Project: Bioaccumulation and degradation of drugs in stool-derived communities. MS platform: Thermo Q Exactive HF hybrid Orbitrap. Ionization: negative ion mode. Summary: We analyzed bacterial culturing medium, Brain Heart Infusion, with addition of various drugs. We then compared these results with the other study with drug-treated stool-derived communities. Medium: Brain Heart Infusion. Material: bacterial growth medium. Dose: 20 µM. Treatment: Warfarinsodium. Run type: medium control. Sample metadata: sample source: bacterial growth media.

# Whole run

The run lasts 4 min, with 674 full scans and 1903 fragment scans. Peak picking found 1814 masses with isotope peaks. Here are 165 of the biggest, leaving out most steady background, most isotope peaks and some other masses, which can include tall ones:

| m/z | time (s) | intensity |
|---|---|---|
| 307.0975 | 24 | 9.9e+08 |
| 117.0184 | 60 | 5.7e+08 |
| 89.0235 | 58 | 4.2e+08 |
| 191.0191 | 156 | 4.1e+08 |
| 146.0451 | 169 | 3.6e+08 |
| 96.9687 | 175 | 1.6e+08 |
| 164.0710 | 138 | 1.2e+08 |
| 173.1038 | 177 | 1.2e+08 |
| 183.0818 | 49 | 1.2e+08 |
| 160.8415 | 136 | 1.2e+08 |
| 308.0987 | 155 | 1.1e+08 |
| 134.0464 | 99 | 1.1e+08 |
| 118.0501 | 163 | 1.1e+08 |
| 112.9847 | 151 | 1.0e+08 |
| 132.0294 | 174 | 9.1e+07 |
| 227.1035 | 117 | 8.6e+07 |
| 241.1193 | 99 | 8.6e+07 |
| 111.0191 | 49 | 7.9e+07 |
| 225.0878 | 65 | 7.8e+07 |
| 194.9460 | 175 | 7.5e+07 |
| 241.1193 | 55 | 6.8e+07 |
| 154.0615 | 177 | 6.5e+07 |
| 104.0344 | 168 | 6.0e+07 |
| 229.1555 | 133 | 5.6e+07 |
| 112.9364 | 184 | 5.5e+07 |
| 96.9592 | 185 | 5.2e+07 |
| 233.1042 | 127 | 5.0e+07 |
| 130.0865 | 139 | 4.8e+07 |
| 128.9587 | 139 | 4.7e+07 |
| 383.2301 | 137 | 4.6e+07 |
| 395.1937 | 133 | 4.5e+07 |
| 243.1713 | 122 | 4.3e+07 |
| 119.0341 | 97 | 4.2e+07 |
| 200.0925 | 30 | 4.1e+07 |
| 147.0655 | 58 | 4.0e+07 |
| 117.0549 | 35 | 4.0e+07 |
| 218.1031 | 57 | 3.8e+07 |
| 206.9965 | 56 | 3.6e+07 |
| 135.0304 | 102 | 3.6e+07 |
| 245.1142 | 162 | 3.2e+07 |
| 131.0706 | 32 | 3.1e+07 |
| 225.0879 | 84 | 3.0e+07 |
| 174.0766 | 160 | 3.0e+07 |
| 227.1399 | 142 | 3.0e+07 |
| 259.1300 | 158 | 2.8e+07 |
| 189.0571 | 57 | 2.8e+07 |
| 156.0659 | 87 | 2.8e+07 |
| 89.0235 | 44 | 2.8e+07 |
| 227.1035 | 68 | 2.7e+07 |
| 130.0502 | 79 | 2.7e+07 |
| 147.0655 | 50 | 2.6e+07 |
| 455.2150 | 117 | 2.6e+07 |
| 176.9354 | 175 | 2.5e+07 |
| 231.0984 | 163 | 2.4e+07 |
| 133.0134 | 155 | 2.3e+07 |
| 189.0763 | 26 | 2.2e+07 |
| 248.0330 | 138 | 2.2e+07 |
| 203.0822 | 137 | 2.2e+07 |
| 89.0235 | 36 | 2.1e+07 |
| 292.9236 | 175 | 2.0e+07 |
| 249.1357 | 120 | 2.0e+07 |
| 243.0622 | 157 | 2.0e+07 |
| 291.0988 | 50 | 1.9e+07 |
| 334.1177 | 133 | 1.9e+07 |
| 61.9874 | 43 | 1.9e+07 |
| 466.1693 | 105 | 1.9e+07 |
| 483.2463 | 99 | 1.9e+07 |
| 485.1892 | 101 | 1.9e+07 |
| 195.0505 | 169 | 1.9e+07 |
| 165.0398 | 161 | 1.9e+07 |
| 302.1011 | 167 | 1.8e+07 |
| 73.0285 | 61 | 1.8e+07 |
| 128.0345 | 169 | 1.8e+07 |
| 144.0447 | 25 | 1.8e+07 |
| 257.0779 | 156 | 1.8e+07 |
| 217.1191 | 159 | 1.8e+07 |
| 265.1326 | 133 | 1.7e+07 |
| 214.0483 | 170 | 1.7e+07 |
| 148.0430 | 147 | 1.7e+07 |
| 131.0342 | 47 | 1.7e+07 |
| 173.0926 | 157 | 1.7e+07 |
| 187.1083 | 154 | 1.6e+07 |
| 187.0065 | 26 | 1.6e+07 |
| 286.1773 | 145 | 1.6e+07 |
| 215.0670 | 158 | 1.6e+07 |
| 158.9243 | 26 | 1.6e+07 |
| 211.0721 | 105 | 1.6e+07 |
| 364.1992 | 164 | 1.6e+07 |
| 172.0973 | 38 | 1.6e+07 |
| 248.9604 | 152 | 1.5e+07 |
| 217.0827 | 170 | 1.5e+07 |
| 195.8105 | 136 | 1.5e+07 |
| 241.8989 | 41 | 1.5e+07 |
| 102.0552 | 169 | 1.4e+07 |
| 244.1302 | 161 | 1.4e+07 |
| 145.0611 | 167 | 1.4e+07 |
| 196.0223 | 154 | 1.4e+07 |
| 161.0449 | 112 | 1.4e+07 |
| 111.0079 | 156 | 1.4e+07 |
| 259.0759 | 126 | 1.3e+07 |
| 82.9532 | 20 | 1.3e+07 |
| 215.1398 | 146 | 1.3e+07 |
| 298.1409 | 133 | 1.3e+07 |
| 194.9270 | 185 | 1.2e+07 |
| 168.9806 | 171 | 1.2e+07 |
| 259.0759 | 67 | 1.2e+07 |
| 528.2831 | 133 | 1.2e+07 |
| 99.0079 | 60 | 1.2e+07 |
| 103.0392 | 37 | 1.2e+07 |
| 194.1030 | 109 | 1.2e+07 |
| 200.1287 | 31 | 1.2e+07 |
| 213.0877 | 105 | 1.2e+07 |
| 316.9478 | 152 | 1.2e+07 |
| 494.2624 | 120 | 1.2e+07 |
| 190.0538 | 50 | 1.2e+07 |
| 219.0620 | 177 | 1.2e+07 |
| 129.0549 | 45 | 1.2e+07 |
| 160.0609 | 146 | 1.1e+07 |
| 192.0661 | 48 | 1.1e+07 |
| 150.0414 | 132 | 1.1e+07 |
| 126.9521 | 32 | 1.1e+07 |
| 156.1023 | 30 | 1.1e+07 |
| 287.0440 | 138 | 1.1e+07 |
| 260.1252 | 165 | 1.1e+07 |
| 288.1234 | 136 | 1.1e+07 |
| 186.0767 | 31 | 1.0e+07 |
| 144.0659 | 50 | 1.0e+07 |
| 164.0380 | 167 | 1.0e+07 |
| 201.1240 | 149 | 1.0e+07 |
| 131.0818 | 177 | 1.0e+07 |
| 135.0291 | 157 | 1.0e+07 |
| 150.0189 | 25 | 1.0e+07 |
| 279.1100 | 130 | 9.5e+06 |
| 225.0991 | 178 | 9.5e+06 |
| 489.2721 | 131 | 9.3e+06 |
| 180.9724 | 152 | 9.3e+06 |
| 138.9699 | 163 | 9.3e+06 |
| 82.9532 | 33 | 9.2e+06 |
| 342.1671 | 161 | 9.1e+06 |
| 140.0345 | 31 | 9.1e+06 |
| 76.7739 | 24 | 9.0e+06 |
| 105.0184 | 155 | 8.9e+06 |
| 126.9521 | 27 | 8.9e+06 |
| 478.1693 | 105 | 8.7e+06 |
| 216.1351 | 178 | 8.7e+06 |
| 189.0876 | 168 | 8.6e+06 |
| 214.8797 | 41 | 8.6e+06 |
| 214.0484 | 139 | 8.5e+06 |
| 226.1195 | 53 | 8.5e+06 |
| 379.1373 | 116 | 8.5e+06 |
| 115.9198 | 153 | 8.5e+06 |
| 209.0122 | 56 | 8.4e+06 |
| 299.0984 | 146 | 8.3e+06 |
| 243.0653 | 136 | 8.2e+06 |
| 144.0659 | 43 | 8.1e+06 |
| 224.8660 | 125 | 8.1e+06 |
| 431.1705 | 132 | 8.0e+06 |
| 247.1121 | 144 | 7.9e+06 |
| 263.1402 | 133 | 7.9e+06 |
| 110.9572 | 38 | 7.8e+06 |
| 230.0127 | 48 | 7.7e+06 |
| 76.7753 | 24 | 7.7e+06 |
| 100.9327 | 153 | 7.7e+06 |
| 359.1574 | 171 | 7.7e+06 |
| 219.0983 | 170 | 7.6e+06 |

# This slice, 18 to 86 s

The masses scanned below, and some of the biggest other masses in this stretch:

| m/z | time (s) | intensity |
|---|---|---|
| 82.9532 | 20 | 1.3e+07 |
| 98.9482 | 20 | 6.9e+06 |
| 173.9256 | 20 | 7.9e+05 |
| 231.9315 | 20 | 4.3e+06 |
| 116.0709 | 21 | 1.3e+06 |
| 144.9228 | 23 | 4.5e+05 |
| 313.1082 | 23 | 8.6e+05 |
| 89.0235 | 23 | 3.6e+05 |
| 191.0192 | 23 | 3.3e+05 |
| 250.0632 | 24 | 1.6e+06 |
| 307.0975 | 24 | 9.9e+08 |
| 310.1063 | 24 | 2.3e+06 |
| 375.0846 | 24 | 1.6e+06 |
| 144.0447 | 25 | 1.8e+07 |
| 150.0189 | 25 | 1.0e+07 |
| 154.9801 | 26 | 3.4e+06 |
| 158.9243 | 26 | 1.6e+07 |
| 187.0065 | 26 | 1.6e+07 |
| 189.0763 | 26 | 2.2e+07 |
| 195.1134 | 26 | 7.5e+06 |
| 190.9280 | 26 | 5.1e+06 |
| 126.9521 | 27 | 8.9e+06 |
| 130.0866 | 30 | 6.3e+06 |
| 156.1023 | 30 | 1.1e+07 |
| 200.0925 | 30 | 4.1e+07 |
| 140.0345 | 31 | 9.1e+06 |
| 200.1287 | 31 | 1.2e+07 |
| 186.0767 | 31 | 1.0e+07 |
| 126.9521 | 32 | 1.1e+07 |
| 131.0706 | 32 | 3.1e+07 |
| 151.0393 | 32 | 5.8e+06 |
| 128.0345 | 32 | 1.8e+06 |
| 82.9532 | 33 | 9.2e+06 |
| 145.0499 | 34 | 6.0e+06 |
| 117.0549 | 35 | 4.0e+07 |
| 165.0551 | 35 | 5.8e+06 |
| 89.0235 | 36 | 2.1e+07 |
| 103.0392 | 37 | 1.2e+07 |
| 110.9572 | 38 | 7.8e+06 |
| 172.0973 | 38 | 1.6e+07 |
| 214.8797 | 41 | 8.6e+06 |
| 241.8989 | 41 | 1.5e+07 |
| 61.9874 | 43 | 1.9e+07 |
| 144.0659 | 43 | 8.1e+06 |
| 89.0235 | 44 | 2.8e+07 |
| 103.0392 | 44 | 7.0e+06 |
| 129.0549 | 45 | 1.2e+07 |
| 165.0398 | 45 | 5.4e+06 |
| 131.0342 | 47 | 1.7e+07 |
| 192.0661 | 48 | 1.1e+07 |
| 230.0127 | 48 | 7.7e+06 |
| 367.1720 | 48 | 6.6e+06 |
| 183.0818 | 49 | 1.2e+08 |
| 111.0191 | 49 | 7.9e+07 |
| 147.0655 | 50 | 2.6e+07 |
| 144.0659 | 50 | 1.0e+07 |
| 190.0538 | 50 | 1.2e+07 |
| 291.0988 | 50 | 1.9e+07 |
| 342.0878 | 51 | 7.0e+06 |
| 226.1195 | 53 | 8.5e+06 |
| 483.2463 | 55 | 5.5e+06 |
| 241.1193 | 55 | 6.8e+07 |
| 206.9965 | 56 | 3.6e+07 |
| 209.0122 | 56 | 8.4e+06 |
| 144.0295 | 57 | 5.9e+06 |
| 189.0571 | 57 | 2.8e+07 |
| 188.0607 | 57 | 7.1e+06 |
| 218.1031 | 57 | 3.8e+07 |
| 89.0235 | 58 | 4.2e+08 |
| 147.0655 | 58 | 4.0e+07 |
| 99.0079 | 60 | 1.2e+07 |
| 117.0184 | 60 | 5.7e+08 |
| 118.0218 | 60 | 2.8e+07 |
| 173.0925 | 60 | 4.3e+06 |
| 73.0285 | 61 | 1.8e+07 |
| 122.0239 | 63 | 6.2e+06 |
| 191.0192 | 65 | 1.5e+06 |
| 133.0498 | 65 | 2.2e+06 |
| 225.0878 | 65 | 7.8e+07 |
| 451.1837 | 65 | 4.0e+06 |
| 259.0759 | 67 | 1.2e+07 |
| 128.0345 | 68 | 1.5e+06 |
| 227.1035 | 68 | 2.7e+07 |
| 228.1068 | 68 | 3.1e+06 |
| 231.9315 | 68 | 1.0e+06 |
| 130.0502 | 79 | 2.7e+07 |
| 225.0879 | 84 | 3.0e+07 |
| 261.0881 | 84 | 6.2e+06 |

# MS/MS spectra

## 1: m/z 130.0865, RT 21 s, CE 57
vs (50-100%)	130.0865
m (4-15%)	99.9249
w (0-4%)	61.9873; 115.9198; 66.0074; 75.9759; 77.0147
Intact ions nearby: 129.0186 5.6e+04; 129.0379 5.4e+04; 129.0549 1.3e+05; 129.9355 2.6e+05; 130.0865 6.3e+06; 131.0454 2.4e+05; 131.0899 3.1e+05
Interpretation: Tentative composition C6H12NO2-.

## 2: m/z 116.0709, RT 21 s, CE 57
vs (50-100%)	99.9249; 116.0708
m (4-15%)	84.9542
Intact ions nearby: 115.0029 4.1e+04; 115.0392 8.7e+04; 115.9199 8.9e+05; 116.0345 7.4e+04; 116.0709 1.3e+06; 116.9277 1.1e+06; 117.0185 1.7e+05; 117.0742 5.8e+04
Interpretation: Ion formula C5H10NO2-; adduct and structure open. This scan alone may not settle the call.

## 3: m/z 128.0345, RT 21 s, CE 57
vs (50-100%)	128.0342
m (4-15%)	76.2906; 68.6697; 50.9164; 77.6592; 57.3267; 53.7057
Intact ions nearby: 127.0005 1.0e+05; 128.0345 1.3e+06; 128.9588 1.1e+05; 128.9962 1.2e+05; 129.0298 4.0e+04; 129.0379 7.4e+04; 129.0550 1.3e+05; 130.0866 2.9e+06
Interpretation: Ion formula C5H6NO3-; adduct and structure open. This scan alone may not settle the call.

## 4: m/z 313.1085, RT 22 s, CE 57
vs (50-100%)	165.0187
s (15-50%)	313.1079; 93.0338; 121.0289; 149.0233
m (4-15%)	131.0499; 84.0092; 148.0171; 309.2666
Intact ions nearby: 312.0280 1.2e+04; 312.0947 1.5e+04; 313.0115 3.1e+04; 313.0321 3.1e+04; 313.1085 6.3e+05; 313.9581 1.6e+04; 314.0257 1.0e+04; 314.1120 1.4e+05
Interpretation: C18H17O5- fits the precursor's mass; [M-H]- of C18H18O5. Structure not assigned.
Annotated peaks:
- m/z 93.0338 C6H5O-
- m/z 121.0289 C7H5O2-
- m/z 131.0499 C9H7O-
- m/z 149.0233 C8H5O3-
- m/z 165.0187 C8H5O4-
- m/z 313.1079 C18H17O5- (precursor)

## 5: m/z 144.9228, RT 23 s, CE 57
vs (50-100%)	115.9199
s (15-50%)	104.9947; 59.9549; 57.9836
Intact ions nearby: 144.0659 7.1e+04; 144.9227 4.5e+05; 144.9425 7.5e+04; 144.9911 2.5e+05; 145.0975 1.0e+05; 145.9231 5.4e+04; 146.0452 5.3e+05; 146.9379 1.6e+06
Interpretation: Reads as inorganic or metal-containing ion. The spectrum may be mixed.

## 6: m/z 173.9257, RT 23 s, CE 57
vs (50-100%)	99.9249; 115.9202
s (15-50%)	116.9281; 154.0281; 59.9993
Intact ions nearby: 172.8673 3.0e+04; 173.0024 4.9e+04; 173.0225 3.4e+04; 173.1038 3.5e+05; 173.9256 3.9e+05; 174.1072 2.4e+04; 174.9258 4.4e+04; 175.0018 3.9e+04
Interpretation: Reads as metal adduct ion.

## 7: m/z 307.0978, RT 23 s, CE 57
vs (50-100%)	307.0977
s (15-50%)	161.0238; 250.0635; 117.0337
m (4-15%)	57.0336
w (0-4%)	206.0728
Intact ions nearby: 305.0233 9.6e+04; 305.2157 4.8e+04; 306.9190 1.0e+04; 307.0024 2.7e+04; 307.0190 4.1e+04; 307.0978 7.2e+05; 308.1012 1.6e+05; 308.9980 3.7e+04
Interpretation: Ion formula C19H15O4-; adduct and structure open. Class: Coumarins and derivatives.
Annotated peaks:
- m/z 57.0336 C3H5O-
- m/z 117.0337 C8H5O-
- m/z 161.0238 C9H5O3-
- m/z 307.0977 C19H15O4- (precursor)

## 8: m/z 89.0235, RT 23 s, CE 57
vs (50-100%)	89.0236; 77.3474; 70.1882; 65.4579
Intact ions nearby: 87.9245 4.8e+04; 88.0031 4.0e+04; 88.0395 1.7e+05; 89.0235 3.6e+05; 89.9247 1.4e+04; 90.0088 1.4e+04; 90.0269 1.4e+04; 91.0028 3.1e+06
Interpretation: Ion formula C3H5O3-; adduct and structure open. This scan alone may not settle the call. Much of the strong signal is not assigned to this ion.

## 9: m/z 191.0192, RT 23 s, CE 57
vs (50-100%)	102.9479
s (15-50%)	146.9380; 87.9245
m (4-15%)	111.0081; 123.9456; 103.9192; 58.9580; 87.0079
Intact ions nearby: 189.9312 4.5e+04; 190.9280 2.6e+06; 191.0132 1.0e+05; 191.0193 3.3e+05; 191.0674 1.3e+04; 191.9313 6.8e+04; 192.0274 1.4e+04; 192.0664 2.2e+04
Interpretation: Ion formula C6H7O7-; adduct and structure open. Much of the strong signal is not assigned to this ion. The spectrum may be mixed.

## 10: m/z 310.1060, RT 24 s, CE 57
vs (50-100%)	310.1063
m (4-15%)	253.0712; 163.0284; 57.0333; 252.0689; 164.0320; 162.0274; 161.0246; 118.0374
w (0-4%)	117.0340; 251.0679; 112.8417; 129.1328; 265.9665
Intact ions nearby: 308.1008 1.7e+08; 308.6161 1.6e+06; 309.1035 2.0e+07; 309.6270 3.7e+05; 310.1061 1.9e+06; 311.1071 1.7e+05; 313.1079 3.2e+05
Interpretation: Tentative formulas, best first: C13H16N3O6- 0.13.

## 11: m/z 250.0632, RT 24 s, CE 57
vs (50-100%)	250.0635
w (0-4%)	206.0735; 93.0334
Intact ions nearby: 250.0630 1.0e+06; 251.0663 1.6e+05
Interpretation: Appears at about the same time as scan 7, whose fragments include this mass, so it may be a piece broken off in the ion source. From this scan alone: Likely 3-phenyl-2-pyrrolylpropanoic acid, O=C(O)C(Cc1ccccc1)n1cccc1 (C13H13NO2, [M+Cl]-). Another ion of the same compound would help confirm this.
Annotated peaks:
- m/z 93.0334 C6H5O-
- m/z 206.0735 C12H13ClN- (CO2 lost)
- m/z 250.0635 C13H13ClNO2- (precursor)

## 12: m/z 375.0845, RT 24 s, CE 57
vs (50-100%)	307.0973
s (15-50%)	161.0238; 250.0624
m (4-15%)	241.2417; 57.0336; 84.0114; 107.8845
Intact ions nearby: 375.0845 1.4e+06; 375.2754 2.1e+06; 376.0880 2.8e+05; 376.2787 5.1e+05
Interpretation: Likely formula C19H16O4 ([M-H+HCOONa]-, ion C20H16NaO6-). Class: Coumarins and derivatives. Another ion of the same compound would help confirm this.
Annotated peaks:
- m/z 57.0336 C3H5O-
- m/z 161.0238 C9H5O3-
- m/z 307.0973 C19H15O4- (CHNaO2 lost)

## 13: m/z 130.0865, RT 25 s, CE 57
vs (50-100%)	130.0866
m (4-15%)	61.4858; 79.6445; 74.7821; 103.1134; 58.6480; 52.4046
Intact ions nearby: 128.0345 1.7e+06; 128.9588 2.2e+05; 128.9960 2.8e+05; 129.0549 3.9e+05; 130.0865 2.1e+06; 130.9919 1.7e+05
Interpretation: Tentative composition C6H12NO2-. This scan alone may not settle the call.

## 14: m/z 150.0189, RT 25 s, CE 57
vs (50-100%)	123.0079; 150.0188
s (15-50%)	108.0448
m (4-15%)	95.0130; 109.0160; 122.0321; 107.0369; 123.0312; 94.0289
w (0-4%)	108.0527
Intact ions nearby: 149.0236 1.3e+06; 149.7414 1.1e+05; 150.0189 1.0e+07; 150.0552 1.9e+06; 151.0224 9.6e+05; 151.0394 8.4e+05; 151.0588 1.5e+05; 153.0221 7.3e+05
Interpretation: Tentative composition C7H4NO3-.
Annotated peaks:
- m/z 94.0289 C5H4NO- (C2O2 lost)
- m/z 95.0130 C5H3O2- (C2HNO lost)
- m/z 150.0188 C7H4NO3- (precursor)
Possible structures for C7H5NO3 [M-H]- (probability):
- N-(3,6-dioxocyclohexa-1,4-dien-1-yl)formamide, O=CNC1=CC(=O)C=CC1=O, p=0.07
- 1,3-benzoxazole-4,7-diol, Oc1ccc(O)c2ocnc12, p=0.06
- O=CNC1=CC(=O)C(=O)C=C1 (in silico), p=0.05
- 1,3-benzoxazole-6,7-diol, Oc1ccc2ncoc2c1O, p=0.03
- something else, p=0.79

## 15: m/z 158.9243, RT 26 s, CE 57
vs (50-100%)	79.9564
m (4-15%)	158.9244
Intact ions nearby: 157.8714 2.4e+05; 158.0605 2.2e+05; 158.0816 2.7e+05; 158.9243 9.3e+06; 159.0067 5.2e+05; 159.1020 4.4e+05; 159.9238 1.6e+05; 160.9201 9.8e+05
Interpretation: Likely (sulfodisulfanyl)methane, CSSS(=O)(=O)O (CH4O3S3, [M-H]-).
Possible structures for CH4O3S3 [M-H]- (probability):
- (sulfodisulfanyl)methane, CSSS(=O)(=O)O, p=0.74
- something else, p=0.26

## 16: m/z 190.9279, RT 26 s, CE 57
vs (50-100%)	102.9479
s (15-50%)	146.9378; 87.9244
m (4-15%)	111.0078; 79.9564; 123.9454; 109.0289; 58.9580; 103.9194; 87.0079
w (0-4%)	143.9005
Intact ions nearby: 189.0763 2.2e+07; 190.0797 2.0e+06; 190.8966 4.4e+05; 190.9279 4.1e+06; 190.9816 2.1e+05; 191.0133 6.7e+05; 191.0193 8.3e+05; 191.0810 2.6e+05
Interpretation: Reads as inorganic or metal-containing ion.

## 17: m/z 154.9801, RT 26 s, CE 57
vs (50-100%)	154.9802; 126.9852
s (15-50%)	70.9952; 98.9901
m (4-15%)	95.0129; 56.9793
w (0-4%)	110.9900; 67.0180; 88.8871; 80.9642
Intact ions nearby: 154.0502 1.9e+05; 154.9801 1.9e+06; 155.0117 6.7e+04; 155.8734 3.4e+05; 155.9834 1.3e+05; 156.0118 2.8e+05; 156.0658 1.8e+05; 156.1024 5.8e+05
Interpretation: Likely formula C6H4O3S ([M-H]-, ion C6H3O3S-).
Annotated peaks:
- m/z 56.9793 C2HS- (C4H2O3 lost)
- m/z 67.0180 C4H3O- (C2O2S lost)
- m/z 70.9952 C3H3S- (C3O3 lost)
- m/z 95.0129 C5H3O2- (COS lost)
- m/z 98.9901 C4H3OS- (C2O2 lost)
- m/z 110.9900 C5H3OS- (CO2 lost)
- m/z 126.9852 C5H3O2S- (CO lost)
- m/z 154.9802 C6H3O3S- (precursor)
Possible structures for C6H4O3S [M-H]- (probability):
- 2-hydroxy-6-sulfanylcyclohexa-2,5-diene-1,4-dione, O=C1C=C(O)C(=O)C(S)=C1, p=0.19
- 2-hydroxy-3-sulfanylcyclohexa-2,5-diene-1,4-dione, O=C1C=CC(=O)C(S)=C1O, p=0.19
- thieno[3,2-b]furan-2,5-diol, Oc1cc2sc(O)cc2o1, p=0.04
- something else, p=0.58

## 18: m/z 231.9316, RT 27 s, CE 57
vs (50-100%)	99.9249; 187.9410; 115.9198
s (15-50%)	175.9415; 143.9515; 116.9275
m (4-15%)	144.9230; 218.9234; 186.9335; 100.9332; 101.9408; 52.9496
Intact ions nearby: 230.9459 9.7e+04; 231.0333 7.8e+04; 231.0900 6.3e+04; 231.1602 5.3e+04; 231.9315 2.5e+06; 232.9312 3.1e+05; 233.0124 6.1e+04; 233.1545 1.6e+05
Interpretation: Reads as inorganic or metal-containing ion.

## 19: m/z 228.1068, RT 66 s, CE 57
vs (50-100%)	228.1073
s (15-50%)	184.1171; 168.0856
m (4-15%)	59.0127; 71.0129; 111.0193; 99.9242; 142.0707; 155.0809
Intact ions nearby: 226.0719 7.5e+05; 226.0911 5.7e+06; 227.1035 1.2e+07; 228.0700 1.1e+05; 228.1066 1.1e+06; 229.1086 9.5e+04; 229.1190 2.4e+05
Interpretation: Tentative composition C10H15N2O4-. The selected precursor is its M+1 isotope peak.

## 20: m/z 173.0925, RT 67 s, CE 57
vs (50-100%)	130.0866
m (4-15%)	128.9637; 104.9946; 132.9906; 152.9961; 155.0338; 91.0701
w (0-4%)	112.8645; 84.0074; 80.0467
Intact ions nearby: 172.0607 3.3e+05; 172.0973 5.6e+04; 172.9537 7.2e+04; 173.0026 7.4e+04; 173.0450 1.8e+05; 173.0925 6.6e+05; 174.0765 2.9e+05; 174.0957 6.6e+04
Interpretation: Likely formula C7H14N2O3 ([M-H]-, ion C7H13N2O3-). This scan alone may not settle the call.
Annotated peaks:
- m/z 130.0866 C6H12NO2- (HNCO lost)

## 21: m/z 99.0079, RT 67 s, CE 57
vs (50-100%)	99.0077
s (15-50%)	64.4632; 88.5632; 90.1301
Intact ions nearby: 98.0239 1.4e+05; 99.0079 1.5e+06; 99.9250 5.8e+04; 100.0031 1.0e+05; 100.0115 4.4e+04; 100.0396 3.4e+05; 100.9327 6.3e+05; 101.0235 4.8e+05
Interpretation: Ion formula C4H3O3-; adduct and structure open. This scan alone may not settle the call.

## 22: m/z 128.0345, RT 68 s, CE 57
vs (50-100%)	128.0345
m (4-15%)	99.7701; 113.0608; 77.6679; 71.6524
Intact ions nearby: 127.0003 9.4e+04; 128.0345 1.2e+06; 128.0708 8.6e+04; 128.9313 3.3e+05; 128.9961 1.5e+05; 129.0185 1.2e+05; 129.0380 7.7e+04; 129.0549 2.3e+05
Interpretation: Ion formula C5H6NO3-; adduct and structure open. This scan alone may not settle the call.

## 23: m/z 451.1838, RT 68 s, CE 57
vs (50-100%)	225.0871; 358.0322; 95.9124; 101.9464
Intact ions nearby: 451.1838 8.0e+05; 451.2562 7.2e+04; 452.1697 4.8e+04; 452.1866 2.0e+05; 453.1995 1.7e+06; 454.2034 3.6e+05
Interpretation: Ion formula C20H27N4O8-; adduct and structure open. Another ion of the same compound would help confirm this. Much of the strong signal is not assigned to this ion.

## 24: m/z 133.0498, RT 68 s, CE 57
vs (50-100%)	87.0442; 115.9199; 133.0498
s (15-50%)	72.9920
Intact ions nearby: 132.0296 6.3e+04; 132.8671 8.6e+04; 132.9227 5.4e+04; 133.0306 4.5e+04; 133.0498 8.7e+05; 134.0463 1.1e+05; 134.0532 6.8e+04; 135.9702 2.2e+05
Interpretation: Tentative composition C5H9O4-.
Annotated peaks:
- m/z 72.9920 C2HO3- (C3H8O lost)
- m/z 87.0442 C4H7O2- (CH2O2 lost)
- m/z 133.0498 C5H9O4- (precursor)

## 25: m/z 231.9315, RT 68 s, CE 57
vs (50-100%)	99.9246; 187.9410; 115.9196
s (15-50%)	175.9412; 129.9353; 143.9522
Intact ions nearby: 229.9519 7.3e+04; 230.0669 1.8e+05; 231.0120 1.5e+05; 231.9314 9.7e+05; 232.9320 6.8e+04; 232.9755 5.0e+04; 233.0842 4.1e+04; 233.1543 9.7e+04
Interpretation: Reads as inorganic or metal-containing ion.

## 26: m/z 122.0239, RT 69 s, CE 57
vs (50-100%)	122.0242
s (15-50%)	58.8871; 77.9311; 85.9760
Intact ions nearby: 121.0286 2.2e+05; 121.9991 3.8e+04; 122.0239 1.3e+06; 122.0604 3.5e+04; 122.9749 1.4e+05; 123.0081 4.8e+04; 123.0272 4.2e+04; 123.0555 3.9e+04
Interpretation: Tentative composition C6H4NO2-. This scan alone may not settle the call. Much of the strong signal is not assigned to this ion.

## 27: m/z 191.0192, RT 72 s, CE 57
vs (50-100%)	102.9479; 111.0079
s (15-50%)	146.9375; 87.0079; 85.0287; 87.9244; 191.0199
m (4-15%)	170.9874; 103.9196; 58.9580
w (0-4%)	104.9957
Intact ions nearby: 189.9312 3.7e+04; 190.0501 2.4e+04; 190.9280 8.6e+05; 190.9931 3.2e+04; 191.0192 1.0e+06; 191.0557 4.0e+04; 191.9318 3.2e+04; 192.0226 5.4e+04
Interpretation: Ion formula C6H7O7-; adduct and structure open. Much of the strong signal is not assigned to this ion. The spectrum may be mixed.

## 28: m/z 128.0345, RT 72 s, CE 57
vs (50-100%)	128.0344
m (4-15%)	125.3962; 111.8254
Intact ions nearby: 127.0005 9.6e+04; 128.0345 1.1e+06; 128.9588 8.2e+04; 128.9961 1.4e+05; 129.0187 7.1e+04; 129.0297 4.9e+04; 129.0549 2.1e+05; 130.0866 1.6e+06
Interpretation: Tentative composition C5H6NO3-. This scan alone may not settle the call.

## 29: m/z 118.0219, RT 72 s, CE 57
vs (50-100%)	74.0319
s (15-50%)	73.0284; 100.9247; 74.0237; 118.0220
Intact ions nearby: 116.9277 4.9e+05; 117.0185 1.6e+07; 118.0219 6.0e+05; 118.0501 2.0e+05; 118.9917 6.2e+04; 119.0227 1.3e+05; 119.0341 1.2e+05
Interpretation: Tentative composition C4H5O4-. The selected precursor is its M+1 isotope peak.

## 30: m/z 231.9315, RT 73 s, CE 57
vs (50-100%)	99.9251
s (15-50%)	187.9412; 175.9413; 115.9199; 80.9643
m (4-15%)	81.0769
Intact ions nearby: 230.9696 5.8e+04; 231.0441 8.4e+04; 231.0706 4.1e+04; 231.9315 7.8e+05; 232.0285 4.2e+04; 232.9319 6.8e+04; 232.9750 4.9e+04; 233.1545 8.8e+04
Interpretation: Reads as inorganic or metal-containing ion.

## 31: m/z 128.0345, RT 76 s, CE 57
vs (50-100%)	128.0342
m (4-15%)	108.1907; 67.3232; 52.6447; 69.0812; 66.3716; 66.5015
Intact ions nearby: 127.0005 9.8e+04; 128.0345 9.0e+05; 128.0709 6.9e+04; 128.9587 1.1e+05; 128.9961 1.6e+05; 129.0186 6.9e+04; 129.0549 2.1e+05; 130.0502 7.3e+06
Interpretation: Tentative composition C5H6NO3-. This scan alone may not settle the call.

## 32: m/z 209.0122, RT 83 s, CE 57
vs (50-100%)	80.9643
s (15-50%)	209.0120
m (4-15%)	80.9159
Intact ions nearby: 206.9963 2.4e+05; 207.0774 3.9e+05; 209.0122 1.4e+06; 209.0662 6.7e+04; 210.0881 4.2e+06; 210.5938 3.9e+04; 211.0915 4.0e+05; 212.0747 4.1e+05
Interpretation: Ion formula C6H9O6S-; adduct and structure open. This scan alone may not settle the call.
Annotated peaks:
- m/z 80.9643 HO3S-
- m/z 209.0120 C6H9O6S- (precursor)

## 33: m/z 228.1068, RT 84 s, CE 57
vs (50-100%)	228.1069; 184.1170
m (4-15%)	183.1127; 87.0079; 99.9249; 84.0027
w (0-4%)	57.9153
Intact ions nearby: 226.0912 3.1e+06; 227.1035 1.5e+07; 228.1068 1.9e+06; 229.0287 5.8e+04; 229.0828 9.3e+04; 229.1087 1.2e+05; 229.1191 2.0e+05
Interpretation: Ion formula C10H15N2O4-; adduct and structure open. The selected precursor is its M+1 isotope peak.

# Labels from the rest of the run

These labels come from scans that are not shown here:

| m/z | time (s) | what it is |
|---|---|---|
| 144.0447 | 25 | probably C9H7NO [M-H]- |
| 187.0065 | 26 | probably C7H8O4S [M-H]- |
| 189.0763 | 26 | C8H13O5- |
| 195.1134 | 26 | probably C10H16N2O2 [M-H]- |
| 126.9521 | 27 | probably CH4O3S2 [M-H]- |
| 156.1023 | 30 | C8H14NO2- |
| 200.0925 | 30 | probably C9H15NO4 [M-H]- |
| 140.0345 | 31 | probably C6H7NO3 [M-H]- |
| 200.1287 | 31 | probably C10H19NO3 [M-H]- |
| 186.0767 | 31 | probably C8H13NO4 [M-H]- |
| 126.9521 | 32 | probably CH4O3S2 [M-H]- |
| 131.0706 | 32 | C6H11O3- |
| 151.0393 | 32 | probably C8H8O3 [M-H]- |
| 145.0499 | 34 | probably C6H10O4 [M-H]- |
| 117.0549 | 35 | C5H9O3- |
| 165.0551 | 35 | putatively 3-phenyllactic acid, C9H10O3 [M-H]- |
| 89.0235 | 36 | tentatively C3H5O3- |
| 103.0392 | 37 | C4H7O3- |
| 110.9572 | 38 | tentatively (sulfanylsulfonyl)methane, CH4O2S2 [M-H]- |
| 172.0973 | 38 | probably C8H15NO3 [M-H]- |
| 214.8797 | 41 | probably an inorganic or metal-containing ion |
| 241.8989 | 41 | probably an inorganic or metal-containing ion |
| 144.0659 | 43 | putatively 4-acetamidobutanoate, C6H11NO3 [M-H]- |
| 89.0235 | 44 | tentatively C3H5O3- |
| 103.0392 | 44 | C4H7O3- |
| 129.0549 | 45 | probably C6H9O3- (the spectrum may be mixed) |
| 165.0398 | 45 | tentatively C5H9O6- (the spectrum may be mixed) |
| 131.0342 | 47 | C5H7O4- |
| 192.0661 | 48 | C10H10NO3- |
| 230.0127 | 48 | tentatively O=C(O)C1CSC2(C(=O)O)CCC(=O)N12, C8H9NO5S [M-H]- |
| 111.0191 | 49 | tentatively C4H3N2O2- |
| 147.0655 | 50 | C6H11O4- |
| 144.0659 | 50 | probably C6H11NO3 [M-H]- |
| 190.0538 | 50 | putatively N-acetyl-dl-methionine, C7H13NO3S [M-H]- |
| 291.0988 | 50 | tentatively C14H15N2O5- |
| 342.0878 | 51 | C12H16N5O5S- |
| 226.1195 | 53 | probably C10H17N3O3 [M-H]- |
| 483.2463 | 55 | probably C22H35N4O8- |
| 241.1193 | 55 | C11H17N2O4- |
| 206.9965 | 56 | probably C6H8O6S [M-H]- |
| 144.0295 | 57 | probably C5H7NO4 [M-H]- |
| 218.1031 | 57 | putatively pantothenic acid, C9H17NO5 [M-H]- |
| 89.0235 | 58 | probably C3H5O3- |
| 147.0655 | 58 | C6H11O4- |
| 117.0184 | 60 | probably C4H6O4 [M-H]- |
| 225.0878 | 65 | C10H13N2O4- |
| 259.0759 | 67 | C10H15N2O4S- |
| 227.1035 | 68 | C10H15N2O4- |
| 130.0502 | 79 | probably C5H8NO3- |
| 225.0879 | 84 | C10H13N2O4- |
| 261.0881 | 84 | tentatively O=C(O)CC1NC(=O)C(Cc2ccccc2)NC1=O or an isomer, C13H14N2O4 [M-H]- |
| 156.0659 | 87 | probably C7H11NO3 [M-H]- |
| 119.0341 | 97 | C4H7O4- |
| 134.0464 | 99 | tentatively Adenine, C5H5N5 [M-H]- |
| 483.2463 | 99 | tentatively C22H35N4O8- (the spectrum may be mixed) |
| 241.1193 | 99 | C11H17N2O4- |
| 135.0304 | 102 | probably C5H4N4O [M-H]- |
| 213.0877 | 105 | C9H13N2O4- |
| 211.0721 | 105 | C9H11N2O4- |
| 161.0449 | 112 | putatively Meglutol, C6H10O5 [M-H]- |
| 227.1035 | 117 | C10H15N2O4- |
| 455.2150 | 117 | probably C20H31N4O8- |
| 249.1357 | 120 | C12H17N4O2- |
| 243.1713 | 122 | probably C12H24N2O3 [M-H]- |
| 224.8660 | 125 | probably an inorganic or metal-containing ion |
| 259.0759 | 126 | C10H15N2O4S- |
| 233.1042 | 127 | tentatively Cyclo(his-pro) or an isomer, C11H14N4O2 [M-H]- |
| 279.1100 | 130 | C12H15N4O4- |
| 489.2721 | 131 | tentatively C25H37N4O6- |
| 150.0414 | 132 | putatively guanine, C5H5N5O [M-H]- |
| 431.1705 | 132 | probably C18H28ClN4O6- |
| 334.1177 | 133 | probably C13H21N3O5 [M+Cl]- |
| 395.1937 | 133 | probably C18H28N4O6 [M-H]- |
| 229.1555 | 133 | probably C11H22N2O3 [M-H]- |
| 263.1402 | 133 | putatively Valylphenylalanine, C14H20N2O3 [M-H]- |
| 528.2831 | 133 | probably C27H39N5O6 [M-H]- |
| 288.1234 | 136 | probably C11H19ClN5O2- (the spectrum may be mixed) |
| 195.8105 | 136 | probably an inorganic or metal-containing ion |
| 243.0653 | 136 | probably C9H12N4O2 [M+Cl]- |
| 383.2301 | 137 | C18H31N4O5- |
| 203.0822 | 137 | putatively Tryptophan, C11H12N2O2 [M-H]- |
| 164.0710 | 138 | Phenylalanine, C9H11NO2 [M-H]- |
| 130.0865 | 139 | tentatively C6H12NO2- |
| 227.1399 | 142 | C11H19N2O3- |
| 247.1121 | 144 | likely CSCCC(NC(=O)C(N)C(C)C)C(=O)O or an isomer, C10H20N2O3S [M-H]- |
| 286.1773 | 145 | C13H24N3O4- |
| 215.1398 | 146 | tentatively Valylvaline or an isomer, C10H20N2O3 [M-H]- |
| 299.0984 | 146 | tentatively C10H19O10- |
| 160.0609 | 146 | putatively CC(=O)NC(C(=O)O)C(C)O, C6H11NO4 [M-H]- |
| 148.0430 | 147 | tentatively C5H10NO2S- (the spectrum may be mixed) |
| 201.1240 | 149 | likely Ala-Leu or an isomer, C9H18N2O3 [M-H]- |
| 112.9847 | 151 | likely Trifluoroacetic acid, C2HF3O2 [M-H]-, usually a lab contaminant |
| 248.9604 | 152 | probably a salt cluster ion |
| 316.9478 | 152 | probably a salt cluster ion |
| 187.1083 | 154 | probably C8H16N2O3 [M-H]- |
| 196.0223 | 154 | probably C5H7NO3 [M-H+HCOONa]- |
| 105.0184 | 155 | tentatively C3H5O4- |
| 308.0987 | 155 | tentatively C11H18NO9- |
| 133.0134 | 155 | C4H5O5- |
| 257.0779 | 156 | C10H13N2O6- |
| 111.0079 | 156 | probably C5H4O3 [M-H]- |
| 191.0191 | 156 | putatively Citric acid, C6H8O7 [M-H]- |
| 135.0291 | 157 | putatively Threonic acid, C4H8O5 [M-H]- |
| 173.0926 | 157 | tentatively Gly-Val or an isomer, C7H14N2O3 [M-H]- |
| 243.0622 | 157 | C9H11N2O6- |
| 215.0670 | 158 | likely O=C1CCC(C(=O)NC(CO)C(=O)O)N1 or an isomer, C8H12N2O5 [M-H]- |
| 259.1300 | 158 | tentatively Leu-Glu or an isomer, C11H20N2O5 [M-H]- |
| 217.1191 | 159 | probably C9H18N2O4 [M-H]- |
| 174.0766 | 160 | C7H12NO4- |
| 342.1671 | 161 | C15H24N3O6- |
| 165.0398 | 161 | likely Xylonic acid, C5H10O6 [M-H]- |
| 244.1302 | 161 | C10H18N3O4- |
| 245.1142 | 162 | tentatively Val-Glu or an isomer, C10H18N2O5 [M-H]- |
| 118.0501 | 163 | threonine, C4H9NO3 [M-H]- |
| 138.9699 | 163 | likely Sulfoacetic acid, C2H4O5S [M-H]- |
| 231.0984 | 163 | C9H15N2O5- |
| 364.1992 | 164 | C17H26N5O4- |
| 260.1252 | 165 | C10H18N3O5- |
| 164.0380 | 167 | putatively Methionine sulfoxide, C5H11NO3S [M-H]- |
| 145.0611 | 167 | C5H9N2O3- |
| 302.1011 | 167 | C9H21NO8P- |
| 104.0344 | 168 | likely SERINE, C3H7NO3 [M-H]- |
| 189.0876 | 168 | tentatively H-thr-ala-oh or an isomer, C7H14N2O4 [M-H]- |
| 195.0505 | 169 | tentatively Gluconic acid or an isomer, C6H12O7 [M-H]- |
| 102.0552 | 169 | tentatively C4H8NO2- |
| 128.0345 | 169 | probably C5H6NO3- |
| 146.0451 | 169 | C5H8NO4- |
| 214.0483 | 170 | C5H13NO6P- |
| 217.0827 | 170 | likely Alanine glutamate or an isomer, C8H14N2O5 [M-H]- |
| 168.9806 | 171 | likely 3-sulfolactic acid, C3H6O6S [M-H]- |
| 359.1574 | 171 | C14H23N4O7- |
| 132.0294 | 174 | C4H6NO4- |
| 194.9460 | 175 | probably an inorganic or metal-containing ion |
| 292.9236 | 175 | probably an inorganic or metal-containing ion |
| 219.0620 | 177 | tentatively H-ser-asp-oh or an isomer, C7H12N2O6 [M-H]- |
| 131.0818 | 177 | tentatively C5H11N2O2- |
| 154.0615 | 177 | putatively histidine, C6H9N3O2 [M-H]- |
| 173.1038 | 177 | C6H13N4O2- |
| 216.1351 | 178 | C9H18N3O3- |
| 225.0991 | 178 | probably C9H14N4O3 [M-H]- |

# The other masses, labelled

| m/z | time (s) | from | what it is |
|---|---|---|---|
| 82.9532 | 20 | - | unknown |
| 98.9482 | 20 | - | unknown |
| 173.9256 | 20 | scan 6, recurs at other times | probably a metal adduct ion (perhaps background, or a peak's tail) |
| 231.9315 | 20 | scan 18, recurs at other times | probably an inorganic or metal-containing ion (perhaps background, or a peak's tail) |
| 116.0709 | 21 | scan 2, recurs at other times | probably C5H10NO2- (perhaps background, or a peak's tail) |
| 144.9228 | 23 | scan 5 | probably an inorganic or metal-containing ion |
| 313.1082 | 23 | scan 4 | probably C18H18O5 [M-H]- |
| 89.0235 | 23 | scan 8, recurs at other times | probably C3H5O3- (the spectrum may be mixed) (perhaps background, or a peak's tail) |
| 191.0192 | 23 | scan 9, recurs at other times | probably C6H7O7- (the spectrum may be mixed) (perhaps background, or a peak's tail) |
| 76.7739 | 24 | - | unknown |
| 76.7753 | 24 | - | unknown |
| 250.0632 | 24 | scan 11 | likely 3-phenyl-2-pyrrolylpropanoic acid, C13H13NO2 [M+Cl]- |
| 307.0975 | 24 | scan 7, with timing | probably [M-H]- of the molecule that gives 375.0846 (C19H16O4) |
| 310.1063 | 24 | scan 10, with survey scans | probably an isotope peak of 307.0975 |
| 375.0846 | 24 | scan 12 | probably C19H16O4 [M-H+HCOONa]- |
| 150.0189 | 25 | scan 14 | tentatively C7H4NO3- |
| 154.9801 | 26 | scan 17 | probably C6H4O3S [M-H]- |
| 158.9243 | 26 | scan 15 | likely (sulfodisulfanyl)methane, CH4O3S3 [M-H]- |
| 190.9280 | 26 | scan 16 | probably an inorganic or metal-containing ion |
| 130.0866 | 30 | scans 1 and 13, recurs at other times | tentatively C6H12NO2- (perhaps background, or a peak's tail) |
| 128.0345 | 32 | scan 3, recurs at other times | probably C5H6NO3- (perhaps background, or a peak's tail) |
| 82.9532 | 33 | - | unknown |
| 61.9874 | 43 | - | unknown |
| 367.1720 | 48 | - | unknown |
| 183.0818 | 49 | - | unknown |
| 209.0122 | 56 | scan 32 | probably C6H9O6S- |
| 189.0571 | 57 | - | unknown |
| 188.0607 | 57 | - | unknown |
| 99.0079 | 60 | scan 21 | probably C4H3O3- |
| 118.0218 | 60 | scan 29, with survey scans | probably an isotope peak of 117.0184 |
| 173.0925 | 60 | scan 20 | probably C7H14N2O3 [M-H]- |
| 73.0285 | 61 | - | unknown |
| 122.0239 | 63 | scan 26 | tentatively C6H4NO2- (the spectrum may be mixed) |
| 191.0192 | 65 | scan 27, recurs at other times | probably C6H7O7- (the spectrum may be mixed) (perhaps background, or a peak's tail) |
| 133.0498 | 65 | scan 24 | tentatively C5H9O4- |
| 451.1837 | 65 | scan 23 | probably C20H27N4O8- (the spectrum may be mixed) |
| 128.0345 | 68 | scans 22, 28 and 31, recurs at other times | probably C5H6NO3- (perhaps background, or a peak's tail) |
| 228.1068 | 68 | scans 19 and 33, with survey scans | probably an isotope peak of 227.1035 |
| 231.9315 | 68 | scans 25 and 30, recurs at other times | probably an inorganic or metal-containing ion (perhaps background, or a peak's tail) |
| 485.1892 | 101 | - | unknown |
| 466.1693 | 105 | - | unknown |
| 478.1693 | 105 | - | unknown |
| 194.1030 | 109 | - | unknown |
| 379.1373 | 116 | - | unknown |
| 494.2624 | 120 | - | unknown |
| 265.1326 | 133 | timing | probably [M+Cl]- of the molecule that gives 229.1555 (C11H22N2O3) |
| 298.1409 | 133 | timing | probably [M-H]- of the molecule that gives 334.1177 (C13H21N3O5) |
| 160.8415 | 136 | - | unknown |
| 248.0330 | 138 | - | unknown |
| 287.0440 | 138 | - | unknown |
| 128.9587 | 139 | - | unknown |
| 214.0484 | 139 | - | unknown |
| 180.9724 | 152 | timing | probably [M-H+HCOONa]- of the molecule that gives 112.9847 (likely Trifluoroacetic acid), usually a lab contaminant |
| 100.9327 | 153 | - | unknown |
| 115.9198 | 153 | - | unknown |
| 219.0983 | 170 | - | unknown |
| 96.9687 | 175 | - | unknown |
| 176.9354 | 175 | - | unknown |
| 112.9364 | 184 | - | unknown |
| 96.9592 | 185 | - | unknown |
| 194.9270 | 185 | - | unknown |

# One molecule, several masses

- At 24 s, 2 masses probably come from one molecule, C19H16O4: 375.0846 [M-H+HCOONa]- and 307.0975 [M-H]-.
- At 133 s, 2 masses probably come from one molecule, C13H21N3O5: 334.1177 [M+Cl]- and 298.1409 [M-H]-.
- At 133 s, 2 masses probably come from one molecule, C11H22N2O3: 229.1555 [M-H]- and 265.1326 [M+Cl]-.
- At 151 s, 2 masses probably come from one molecule, likely Trifluoroacetic acid (C2HF3O2), usually a lab contaminant: 112.9847 [M-H]- and 180.9724 [M-H+HCOONa]-.